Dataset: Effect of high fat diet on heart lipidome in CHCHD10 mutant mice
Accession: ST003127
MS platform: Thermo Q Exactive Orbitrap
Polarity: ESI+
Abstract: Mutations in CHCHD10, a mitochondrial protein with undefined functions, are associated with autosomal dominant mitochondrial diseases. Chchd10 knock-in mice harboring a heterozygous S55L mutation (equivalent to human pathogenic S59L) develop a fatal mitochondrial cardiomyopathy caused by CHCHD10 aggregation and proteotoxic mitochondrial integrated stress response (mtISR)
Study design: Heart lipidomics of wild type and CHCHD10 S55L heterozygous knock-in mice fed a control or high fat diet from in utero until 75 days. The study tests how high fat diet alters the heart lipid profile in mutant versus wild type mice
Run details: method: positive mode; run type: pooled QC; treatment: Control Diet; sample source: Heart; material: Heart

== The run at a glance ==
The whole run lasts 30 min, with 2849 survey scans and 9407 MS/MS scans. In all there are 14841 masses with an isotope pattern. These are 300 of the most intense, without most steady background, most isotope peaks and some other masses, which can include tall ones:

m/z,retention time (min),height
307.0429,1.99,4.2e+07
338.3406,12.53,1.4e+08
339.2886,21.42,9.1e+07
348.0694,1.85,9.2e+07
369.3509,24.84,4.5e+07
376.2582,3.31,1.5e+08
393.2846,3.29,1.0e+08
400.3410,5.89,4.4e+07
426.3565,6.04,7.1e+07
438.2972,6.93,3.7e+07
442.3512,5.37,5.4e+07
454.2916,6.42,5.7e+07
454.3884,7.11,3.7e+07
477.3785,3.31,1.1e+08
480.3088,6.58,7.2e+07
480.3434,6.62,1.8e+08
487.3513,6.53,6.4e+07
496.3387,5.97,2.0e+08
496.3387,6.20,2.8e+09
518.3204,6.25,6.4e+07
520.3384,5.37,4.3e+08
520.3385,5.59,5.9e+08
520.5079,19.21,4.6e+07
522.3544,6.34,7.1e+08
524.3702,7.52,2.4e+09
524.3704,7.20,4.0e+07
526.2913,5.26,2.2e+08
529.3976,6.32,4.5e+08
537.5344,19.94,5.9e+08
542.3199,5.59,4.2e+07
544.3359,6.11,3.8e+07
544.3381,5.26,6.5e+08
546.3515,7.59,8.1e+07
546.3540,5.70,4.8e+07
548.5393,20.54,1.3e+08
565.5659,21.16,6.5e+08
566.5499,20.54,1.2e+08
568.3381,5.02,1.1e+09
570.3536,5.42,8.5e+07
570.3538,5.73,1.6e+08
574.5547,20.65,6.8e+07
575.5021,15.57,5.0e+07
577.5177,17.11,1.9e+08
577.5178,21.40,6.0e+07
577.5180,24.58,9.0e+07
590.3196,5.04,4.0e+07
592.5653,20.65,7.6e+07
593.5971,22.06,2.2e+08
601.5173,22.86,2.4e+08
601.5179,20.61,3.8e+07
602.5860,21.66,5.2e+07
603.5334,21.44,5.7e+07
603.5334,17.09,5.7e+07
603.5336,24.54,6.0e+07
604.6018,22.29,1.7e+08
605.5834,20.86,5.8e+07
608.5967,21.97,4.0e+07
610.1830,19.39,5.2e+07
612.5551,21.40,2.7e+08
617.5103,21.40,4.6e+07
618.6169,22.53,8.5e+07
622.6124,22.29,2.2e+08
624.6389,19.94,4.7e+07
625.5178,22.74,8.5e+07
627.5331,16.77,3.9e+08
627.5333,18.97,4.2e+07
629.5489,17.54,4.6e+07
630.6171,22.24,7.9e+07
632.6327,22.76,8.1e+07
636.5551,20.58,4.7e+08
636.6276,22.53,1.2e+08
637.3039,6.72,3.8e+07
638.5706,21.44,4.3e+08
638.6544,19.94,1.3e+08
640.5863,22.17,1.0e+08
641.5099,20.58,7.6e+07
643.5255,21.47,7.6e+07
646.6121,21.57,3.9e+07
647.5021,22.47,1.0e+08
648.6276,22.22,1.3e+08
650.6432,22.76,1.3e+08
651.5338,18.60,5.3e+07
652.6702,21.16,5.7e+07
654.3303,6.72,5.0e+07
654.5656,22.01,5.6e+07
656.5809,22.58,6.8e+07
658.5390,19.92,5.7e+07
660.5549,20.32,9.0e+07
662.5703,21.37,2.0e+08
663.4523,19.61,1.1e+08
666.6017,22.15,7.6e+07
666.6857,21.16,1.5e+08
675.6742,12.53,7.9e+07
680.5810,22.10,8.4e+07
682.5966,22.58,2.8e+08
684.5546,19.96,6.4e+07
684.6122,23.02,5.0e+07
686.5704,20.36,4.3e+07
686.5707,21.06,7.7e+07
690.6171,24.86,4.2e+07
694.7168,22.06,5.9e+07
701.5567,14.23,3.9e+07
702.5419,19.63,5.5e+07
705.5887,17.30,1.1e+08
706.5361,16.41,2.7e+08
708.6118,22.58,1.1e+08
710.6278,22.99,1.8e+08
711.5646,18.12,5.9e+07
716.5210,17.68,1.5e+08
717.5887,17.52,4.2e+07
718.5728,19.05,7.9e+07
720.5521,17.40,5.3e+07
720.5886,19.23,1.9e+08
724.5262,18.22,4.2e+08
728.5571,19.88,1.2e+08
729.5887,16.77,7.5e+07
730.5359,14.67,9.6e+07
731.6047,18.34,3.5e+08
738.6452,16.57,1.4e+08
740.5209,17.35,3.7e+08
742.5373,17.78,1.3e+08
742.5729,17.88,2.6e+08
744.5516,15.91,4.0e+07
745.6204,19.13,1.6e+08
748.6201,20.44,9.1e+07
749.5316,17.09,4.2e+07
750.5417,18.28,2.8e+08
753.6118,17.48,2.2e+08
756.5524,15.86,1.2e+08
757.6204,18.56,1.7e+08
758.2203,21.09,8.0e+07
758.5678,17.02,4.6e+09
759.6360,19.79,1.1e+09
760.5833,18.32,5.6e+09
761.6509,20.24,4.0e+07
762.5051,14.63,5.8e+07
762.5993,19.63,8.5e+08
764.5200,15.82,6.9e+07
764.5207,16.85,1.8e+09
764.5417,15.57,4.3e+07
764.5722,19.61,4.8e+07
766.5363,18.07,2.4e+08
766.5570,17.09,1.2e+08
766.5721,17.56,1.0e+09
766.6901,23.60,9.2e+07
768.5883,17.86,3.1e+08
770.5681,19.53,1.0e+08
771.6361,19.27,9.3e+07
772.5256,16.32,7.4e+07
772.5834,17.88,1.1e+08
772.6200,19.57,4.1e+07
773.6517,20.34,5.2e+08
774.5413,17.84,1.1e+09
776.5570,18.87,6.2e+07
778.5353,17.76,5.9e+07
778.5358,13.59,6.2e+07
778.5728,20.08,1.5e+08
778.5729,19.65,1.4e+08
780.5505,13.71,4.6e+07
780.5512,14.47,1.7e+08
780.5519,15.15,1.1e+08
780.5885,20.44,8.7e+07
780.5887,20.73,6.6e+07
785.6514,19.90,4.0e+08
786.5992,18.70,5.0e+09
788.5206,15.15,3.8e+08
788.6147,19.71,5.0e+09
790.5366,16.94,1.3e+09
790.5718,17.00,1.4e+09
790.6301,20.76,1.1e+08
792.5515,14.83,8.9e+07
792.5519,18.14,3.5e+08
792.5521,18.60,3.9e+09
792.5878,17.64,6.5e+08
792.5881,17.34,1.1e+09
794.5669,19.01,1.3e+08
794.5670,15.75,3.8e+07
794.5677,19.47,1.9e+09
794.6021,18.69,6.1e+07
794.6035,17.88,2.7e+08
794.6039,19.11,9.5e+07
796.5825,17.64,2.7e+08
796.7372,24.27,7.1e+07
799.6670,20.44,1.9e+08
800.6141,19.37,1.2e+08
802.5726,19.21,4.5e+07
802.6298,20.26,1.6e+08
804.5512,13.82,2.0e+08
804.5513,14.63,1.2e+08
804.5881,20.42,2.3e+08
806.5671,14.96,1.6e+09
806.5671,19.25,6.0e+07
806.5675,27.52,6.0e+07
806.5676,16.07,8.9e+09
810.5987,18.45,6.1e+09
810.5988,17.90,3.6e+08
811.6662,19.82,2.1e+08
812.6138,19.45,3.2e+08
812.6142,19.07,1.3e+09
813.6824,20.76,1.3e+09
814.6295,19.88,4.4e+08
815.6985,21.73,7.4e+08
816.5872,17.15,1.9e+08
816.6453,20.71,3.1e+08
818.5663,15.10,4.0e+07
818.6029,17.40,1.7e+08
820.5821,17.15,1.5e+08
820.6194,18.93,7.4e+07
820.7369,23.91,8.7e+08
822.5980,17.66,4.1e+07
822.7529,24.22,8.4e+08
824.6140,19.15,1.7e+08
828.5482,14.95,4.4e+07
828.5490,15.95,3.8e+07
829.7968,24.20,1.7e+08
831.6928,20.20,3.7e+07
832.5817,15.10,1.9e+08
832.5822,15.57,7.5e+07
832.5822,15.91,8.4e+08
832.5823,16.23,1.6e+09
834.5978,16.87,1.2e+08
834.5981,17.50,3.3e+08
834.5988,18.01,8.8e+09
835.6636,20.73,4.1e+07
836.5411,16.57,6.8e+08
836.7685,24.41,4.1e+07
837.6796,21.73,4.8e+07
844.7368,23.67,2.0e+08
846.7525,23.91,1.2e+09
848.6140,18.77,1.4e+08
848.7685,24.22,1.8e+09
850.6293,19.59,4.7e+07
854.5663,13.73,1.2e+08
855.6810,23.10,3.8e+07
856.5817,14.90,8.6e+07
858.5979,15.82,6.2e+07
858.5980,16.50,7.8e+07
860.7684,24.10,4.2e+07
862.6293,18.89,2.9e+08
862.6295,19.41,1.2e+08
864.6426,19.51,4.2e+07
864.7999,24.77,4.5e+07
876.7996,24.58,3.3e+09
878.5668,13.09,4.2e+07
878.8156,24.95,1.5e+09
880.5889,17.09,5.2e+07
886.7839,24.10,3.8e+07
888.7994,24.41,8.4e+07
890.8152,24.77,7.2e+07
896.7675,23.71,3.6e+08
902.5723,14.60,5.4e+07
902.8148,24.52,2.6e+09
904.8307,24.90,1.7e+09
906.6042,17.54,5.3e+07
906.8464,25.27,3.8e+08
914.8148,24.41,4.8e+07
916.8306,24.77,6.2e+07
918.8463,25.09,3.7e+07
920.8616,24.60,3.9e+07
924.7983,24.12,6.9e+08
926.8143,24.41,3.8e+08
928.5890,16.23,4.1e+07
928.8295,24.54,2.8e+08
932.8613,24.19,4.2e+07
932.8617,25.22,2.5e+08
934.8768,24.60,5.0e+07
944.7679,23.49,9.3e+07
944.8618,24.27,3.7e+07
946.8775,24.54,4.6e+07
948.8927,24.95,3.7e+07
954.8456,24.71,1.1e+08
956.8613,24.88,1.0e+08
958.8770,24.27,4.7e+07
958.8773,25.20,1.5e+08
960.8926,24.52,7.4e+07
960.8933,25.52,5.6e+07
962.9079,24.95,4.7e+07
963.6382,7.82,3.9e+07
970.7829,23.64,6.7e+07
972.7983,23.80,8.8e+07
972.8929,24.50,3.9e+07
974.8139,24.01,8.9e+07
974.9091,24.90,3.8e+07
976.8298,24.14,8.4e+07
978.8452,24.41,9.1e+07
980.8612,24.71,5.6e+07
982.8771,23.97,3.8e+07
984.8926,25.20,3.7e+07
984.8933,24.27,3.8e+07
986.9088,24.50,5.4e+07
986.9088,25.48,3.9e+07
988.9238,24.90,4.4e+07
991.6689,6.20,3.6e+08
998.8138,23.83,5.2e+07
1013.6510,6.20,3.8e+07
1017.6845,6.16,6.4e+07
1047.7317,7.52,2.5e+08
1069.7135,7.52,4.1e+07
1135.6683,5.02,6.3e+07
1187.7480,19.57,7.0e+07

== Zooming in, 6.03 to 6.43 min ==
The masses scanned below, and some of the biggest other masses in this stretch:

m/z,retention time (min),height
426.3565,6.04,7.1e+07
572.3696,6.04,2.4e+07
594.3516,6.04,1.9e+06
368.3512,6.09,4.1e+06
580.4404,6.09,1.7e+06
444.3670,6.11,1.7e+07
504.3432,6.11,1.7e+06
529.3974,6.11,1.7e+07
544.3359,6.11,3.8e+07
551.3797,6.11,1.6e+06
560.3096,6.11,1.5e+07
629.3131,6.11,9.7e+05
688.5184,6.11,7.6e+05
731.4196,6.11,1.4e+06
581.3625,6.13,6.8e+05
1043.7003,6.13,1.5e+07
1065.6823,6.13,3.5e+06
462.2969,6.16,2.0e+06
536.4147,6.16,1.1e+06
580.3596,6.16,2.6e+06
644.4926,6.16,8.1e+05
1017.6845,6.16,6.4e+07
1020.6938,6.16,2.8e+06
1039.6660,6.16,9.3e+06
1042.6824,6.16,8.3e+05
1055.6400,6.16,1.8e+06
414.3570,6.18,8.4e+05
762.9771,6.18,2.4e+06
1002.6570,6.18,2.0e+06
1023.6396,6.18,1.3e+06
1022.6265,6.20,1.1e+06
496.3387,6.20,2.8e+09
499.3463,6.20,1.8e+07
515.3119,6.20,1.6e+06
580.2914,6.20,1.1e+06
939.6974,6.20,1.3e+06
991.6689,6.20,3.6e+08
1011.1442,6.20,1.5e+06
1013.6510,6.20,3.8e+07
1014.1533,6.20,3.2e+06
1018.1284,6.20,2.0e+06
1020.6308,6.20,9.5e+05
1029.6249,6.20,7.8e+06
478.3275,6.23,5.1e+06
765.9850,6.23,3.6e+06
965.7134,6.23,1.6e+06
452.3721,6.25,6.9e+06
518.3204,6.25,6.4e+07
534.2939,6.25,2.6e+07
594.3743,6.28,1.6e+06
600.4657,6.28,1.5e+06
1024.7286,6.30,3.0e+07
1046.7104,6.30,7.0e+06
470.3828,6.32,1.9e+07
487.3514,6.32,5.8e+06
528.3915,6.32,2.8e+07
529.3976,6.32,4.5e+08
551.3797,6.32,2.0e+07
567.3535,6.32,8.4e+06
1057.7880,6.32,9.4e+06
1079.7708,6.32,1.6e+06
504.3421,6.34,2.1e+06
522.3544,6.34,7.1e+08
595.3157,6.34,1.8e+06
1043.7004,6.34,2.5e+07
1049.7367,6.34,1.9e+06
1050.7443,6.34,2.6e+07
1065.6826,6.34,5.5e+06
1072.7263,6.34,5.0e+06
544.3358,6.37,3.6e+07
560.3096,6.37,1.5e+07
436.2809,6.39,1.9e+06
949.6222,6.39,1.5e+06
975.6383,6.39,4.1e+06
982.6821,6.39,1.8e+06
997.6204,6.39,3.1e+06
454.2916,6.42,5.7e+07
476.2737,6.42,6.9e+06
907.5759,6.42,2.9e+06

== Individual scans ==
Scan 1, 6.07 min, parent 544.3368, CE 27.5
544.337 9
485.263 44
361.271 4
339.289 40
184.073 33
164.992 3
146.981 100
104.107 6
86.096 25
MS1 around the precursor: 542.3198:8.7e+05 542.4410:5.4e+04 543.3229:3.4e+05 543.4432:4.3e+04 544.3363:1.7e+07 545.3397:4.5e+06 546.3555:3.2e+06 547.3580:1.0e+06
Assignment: Probably LPC 18:1, C26H52NO7P, as [M+Na]+. Confidence 0.81.
Peak assignments:
86.096 C5H12N+
104.107 C5H14NO+
146.981 C2H5NaO4P+
339.289 C21H39O3+
485.263 C23H43NaO7P+ (loss of C3H9N)
544.337 C26H52NNaO7P+ precursor

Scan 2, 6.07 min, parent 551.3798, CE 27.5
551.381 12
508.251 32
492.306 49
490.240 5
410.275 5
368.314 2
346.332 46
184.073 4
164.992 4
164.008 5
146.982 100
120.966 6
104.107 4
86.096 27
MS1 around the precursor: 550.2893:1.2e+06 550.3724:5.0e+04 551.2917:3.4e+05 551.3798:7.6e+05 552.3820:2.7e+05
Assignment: Neutral losses: C3H9N to 492.306. Low-mass fragments fit 86.096 C5H12N+.

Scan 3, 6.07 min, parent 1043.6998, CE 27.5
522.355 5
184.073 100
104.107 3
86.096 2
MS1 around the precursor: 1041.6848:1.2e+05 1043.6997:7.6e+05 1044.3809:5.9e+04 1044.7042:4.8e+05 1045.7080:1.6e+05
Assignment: Best ion formula, uncertain: C52H105N2O14P2+. Confidence 0.77.

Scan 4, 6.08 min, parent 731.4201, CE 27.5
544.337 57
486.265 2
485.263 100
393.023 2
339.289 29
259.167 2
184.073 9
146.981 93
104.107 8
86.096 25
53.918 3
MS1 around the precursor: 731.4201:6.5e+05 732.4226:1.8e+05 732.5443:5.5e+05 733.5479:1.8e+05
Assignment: Low-mass fragments fit 104.107 C5H14NO+, 86.096 C5H12N+.

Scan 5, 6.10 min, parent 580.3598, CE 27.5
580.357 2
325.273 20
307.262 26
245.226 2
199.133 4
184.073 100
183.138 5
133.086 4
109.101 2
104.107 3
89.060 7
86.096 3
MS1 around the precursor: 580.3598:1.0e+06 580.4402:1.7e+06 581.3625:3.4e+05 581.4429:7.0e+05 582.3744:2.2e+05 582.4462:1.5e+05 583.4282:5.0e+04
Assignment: Ion C28H55NO9P+, likely [M+H]+ of C28H54NO9P; structure open. Confidence 0.84. Likely class: Glycerophospholipids. A better scan would help confirm this. The spectrum may be mixed.
Peak assignments:
89.060 C4H9O2+
133.086 C6H13O3+
183.138 C11H19O2+
199.133 C11H19O3+
307.262 C20H35O2+
325.273 C20H37O3+
580.357 C28H55NO9P+ precursor

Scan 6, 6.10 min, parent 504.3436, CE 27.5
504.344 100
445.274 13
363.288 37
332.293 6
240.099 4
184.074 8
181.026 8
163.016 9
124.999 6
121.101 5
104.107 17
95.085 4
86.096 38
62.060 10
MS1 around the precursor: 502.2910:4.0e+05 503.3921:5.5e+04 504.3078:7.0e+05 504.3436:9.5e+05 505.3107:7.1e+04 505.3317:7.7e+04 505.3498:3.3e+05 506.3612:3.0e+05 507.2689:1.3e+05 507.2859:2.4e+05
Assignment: Best ion formula, uncertain: C26H51NO6P+. Confidence 0.84. Likely class: Glycerophospholipids.
Peak assignments:
62.060 C2H8NO+
86.096 C5H12N+
95.085 C7H11+
104.107 C5H14NO+
121.101 C9H13+
124.999 C2H6O4P+
163.016 C5H8O4P+
181.026 C5H10O5P+
240.099 C8H19NO5P+
363.288 C23H39O3+
504.344 C26H51NO6P+ precursor

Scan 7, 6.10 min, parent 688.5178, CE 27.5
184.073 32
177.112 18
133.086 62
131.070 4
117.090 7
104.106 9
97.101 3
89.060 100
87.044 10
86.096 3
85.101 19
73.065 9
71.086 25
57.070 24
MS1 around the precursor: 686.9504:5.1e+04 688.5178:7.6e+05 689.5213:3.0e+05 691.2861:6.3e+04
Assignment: Low-mass fragments fit 133.086 C6H13O3+, 104.106 C5H14NO+, 89.060 C4H9O2+, 87.044 C4H7O2+, 85.101 C6H13+, 73.065 C4H9O+, 71.086 C5H11+, 57.070 C4H9+.

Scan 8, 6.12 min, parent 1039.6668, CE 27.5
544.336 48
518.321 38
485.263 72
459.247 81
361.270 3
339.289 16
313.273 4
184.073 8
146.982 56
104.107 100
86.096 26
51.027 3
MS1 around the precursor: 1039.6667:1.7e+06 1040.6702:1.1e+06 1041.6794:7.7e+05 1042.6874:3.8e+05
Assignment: Low-mass fragments fit 104.107 C5H14NO+, 86.096 C5H12N+.

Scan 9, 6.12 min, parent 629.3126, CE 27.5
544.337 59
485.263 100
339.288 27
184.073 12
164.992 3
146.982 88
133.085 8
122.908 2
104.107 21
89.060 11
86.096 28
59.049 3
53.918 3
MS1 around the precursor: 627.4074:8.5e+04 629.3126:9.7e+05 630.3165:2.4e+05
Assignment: Low-mass fragments fit 104.107 C5H14NO+, 89.060 C4H9O2+, 86.096 C5H12N+.

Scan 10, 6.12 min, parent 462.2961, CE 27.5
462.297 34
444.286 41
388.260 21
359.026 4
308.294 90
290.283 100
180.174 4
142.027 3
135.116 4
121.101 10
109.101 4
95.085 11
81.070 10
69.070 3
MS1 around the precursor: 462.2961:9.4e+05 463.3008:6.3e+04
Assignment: Probably LPE O-18:3, C23H44NO6P, as [M+H]+. Confidence 0.82.
Peak assignments:
81.070 C6H9+
95.085 C7H11+
109.101 C8H13+
121.101 C9H13+
135.116 C10H15+
290.283 C20H36N+ (loss of C3H9O6P)
308.294 C20H38NO+ (loss of C3H7O5P)
388.260 C20H39NO4P+ (loss of C3H6O2)
444.286 C23H43NO5P+ (loss of H2O)
462.297 C23H45NO6P+ precursor

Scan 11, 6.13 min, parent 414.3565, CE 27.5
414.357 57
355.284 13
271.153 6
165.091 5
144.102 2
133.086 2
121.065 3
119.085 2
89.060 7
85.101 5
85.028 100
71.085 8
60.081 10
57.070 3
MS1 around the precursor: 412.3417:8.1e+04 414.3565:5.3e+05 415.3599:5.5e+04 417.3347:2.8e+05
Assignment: Level 3: CAR 17:0 | C24H47NO4 | [M+H]+.
Peak assignments:
60.081 C3H10N+
71.085 C5H11+
85.028 C4H5O2+
85.101 C6H13+
165.091 C10H13O2+
355.284 C21H39O4+ (loss of C3H9N)
414.357 C24H48NO4+ precursor

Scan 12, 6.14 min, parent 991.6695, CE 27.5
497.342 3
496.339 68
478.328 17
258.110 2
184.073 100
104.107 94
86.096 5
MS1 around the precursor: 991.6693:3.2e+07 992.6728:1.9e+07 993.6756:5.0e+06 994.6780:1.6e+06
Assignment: Composition C48H101N2O14P2+; not identified further. Confidence 0.98. Likely class: Glycerophospholipids.
Peak assignments:
86.096 C5H12N+
104.107 C5H14NO+
478.328 C24H49NO6P+
496.339 C24H51NO7P+

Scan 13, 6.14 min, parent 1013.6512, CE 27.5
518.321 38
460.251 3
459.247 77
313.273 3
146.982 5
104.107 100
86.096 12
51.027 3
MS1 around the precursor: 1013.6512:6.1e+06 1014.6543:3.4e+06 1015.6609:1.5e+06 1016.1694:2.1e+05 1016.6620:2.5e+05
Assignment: Appears at about the same time as scan 12, and the two masses fit one molecule, C48H100N2O14P2, as [M+H]+ there and [M+Na]+ here. So this ion is probably C48H100N2NaO14P2+.
Peak assignments:
86.096 C5H12N+
104.107 C5H14NO+
146.982 C2H5NaO4P+
518.321 C24H50NNaO7P+

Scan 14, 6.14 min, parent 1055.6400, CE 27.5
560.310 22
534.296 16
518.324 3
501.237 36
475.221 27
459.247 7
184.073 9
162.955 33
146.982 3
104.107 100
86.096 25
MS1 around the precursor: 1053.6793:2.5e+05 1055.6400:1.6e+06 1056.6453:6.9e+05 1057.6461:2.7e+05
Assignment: Low-mass fragments fit 104.107 C5H14NO+, 86.096 C5H12N+.

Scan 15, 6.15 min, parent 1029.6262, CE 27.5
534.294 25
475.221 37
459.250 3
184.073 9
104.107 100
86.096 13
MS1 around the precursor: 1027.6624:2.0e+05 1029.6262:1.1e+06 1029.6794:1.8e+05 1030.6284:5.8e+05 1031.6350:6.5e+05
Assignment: Comes out with scan 12, and the two masses fit one molecule, C48H100N2O14P2, as [M+H]+ there and [M+K]+ here. That would make the ion C48H100KN2O14P2+.
Peak assignments:
86.096 C5H12N+
104.107 C5H14NO+

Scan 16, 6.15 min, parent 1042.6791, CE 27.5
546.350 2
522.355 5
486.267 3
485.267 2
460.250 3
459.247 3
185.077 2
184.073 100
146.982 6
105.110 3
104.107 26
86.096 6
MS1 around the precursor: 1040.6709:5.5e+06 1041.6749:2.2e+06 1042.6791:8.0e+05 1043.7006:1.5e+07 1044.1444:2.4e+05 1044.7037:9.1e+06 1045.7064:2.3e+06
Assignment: Low-mass fragments fit 104.107 C5H14NO+, 86.096 C5H12N+.

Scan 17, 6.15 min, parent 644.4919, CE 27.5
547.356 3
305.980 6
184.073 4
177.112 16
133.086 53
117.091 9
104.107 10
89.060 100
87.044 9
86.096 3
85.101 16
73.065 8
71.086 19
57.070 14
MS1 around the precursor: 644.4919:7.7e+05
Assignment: [M+NH4]+ of C32H66O11; a weak lead is CCCCCCCCCCCCOCCOCCOCCOCCOCCOCCOCCOCCOCCOCCO or something close to it. Confidence 0.52. Likely class: Organooxygen compounds.
Peak assignments:
57.070 C4H9+
71.086 C5H11+
73.065 C4H9O+
85.101 C6H13+
87.044 C4H7O2+
89.060 C4H9O2+
117.091 C6H13O2+
133.086 C6H13O3+
177.112 C8H17O4+

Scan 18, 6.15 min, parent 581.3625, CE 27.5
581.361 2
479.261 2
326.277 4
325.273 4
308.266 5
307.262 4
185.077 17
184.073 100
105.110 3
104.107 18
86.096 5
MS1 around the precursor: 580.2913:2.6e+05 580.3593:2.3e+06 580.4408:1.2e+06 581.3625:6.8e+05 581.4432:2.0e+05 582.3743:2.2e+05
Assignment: Tentatively the lipid PC 20:1;O (C28H54NO9P, [M+H]+). What was isolated is the M+1 isotope of that ion. Confidence 0.70.

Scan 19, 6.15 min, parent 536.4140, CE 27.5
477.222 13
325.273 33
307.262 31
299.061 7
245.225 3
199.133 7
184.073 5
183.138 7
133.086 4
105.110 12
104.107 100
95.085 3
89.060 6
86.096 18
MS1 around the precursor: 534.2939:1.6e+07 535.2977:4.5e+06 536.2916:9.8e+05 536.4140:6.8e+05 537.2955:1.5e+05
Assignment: Low-mass fragments fit 104.107 C5H14NO+, 89.060 C4H9O2+, 86.096 C5H12N+. Tentative formulas, best first: C28H58NO8+ 0.13. The spectrum may be mixed.

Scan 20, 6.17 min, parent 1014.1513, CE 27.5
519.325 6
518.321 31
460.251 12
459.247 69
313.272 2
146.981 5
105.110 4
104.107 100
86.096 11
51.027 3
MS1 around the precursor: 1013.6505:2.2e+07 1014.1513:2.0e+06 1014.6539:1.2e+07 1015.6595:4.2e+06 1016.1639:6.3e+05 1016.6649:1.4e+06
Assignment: Low-mass fragments fit 104.107 C5H14NO+, 86.096 C5H12N+. The spectrum may be mixed.

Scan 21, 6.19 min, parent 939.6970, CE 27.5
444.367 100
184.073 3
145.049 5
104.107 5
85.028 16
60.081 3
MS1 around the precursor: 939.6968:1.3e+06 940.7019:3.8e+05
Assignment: Low-mass fragments fit 104.107 C5H14NO+, 85.028 C4H5O2+.

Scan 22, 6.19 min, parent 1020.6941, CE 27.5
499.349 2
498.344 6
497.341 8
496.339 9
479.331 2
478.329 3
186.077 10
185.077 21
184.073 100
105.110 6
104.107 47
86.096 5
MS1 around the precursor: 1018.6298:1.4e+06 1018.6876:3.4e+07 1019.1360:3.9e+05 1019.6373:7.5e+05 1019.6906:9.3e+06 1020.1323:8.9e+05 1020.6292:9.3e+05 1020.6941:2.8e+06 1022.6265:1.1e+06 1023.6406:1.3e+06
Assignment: Low-mass fragments fit 104.107 C5H14NO+, 86.096 C5H12N+.

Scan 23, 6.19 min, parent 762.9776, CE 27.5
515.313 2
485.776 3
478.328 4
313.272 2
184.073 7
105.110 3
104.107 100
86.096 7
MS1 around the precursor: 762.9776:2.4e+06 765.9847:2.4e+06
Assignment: Low-mass fragments fit 104.107 C5H14NO+, 86.096 C5H12N+.

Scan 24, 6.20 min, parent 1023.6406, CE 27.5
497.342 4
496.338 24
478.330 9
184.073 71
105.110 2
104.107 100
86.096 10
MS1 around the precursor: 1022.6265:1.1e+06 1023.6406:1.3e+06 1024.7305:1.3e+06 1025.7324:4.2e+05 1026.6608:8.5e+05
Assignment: Low-mass fragments fit 104.107 C5H14NO+, 86.096 C5H12N+.

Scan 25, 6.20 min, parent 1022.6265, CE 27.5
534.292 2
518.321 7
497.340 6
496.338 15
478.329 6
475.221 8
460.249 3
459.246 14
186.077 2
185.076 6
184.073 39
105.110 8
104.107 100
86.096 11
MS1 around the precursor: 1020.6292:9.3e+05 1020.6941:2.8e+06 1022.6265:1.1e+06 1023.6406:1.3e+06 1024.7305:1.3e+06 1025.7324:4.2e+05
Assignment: Low-mass fragments fit 104.107 C5H14NO+, 86.096 C5H12N+.

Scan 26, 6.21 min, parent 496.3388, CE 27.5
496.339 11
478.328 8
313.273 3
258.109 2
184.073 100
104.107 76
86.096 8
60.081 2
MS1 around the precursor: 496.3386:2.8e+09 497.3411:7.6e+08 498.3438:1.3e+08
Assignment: Level 3: LPC 16:0 | C24H50NO7P | [M+H]+.
Peak assignments:
86.096 C5H12N+
104.107 C5H14NO+
478.328 C24H49NO6P+ (loss of H2O)
496.339 C24H51NO7P+ precursor

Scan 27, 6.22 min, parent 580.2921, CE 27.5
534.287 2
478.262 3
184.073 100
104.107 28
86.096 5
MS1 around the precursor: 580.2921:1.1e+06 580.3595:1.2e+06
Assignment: Low-mass fragments fit 104.107 C5H14NO+, 86.096 C5H12N+. The spectrum may be mixed.

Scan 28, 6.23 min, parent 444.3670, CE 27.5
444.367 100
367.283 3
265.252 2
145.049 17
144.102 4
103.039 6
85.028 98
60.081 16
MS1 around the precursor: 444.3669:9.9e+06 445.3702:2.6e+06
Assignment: acylcarnitine; CAR 18:0;O; C25H49NO5; [M+H]+. Only the carbons, unsaturation and extra oxygens of the chain are known.
Peak assignments:
60.081 C3H10N+
85.028 C4H5O2+
103.039 C4H7O3+
144.102 C7H14NO2+
145.049 C6H9O4+
444.367 C25H50NO5+ precursor

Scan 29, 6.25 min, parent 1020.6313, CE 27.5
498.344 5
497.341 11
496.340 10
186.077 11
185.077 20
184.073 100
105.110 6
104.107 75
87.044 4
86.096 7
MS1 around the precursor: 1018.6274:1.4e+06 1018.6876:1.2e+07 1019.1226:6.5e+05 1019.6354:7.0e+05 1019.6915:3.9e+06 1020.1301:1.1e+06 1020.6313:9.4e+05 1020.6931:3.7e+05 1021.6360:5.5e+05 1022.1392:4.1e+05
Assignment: Low-mass fragments fit 104.107 C5H14NO+, 86.096 C5H12N+. The spectrum may be mixed.

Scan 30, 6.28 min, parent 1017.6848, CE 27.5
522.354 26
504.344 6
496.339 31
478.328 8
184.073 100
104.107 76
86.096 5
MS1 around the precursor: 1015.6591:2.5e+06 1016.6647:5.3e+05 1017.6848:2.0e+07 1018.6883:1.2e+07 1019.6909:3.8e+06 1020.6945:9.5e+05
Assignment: Low-mass fragments fit 104.107 C5H14NO+, 86.096 C5H12N+.

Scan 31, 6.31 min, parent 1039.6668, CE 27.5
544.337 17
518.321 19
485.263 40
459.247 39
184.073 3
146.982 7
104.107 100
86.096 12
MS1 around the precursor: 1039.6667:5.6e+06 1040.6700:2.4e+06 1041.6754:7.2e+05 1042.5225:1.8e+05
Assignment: Low-mass fragments fit 104.107 C5H14NO+, 86.096 C5H12N+.

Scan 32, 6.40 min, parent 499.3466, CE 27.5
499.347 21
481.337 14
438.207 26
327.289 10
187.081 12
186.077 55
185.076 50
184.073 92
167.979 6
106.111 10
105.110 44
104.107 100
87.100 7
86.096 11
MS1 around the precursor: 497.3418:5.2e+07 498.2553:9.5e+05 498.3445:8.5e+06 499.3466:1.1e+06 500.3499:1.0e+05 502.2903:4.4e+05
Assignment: Neutral losses: H2O to 481.337. Low-mass fragments fit 104.107 C5H14NO+, 86.096 C5H12N+.

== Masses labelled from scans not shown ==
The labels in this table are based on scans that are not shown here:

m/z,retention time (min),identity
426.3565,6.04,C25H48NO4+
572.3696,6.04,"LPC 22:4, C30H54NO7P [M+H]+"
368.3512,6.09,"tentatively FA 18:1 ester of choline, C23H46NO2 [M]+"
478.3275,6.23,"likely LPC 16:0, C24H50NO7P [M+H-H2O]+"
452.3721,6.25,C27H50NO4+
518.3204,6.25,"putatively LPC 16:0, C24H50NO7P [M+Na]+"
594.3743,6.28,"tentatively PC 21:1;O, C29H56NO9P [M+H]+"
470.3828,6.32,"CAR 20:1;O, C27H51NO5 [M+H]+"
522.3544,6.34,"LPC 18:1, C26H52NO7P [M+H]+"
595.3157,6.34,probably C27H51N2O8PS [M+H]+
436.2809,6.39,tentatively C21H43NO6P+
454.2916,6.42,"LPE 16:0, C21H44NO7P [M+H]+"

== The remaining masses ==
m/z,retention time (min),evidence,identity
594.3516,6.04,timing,probably [M+Na]+ of the molecule that gives 572.3696 (LPC 22:4)
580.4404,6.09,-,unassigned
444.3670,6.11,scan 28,"CAR 18:0;O, C25H49NO5 [M+H]+"
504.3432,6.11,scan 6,tentatively C26H51NO6P+
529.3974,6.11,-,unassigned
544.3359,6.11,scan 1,"likely LPC 18:1, C26H52NO7P [M+Na]+"
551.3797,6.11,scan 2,unassigned
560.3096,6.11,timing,probably [M+K]+ of the molecule that gives 544.3359 (likely LPC 18:1)
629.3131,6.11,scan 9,unassigned
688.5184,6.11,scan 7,unassigned
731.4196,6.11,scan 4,unassigned
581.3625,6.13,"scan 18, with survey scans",probably an isotope peak of 580.3596
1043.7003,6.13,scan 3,tentatively C52H105N2O14P2+
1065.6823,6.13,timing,probably [2M+Na]+ of the molecule that gives 544.3359 (likely LPC 18:1)
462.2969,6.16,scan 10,"likely LPE O-18:3, C23H44NO6P [M+H]+"
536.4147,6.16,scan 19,unassigned
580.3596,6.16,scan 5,probably C28H54NO9P [M+H]+ (the spectrum may be mixed)
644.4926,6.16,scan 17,"tentatively CCCCCCCCCCCCOCCOCCOCCOCCOCCOCCOCCOCCOCCOCCO or an isomer, C32H66O11 [M+NH4]+, usually a lab contaminant"
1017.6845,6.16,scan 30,unassigned
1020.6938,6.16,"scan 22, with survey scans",probably an isotope peak of 1017.6845
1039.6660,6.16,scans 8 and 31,unassigned
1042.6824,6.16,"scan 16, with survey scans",probably an isotope peak of 1039.6660
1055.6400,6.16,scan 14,unassigned
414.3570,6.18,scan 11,"CAR 17:0, C24H47NO4 [M+H]+"
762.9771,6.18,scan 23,unassigned
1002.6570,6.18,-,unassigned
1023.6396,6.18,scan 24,unassigned
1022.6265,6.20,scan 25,unassigned
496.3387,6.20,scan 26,"LPC 16:0, C24H50NO7P [M+H]+"
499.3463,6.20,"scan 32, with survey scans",probably an isotope peak of 496.3387
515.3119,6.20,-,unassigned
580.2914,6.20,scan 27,unassigned
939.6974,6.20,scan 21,unassigned
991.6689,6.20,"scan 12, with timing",probably [2M+H]+ of the molecule that gives 496.3387 (LPC 16:0)
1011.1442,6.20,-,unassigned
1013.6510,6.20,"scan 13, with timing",probably [2M+Na]+ of the molecule that gives 496.3387 (LPC 16:0)
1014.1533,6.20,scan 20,unassigned
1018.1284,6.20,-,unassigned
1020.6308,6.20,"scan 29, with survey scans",probably an isotope peak of 1019.6353
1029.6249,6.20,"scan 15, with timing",probably [2M+K]+ of the molecule that gives 496.3387 (LPC 16:0)
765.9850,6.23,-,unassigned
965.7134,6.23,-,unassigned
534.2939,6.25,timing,probably [M+K]+ of the molecule that gives 518.3204 (putatively LPC 16:0)
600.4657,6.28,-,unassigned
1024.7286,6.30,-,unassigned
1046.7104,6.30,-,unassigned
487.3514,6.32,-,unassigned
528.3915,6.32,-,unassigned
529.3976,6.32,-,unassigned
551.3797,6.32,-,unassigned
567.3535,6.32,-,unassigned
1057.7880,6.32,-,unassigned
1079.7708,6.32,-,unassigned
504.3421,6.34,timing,probably [M+H-H2O]+ of the molecule that gives 522.3544 (LPC 18:1)
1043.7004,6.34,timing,probably [2M+H]+ of the molecule that gives 522.3544 (LPC 18:1)
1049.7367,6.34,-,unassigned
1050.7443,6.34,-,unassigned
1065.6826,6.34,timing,probably [2M+Na]+ of the molecule that gives 522.3544 (LPC 18:1)
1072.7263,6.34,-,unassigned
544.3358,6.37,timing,probably [M+Na]+ of the molecule that gives 522.3544 (LPC 18:1)
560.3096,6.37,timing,probably [M+K]+ of the molecule that gives 522.3544 (LPC 18:1)
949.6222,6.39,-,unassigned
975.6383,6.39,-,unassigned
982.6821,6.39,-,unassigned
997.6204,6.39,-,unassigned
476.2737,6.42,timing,probably [M+Na]+ of the molecule that gives 454.2916 (LPE 16:0)
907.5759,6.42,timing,probably [2M+H]+ of the molecule that gives 454.2916 (LPE 16:0)

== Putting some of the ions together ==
- At 6.04 min, 2 masses probably come from one molecule, LPC 22:4 (C30H54NO7P): 572.3696 [M+H]+ and 594.3516 [M+Na]+.
- At 6.11 min, 3 masses probably come from one molecule, likely LPC 18:1 (C26H52NO7P): 544.3359 [M+Na]+, 560.3096 [M+K]+ and 1065.6823 [2M+Na]+.
- At 6.20 min, 4 masses probably come from one molecule, LPC 16:0 (C24H50NO7P): 496.3387 [M+H]+, 991.6689 [2M+H]+, 1013.6510 [2M+Na]+ and 1029.6249 [2M+K]+.
- At 6.25 min, 2 masses probably come from one molecule, putatively LPC 16:0 (C24H50NO7P): 518.3204 [M+Na]+ and 534.2939 [M+K]+.
- At 6.34 min, 6 masses probably come from one molecule, LPC 18:1 (C26H52NO7P): 522.3544 [M+H]+, 544.3358 [M+Na]+, 560.3096 [M+K]+, 504.3421 [M+H-H2O]+, 1043.7004 [2M+H]+ and 1065.6826 [2M+Na]+.
- At 6.42 min, 3 masses probably come from one molecule, LPE 16:0 (C21H44NO7P): 454.2916 [M+H]+, 476.2737 [M+Na]+ and 907.5759 [2M+H]+.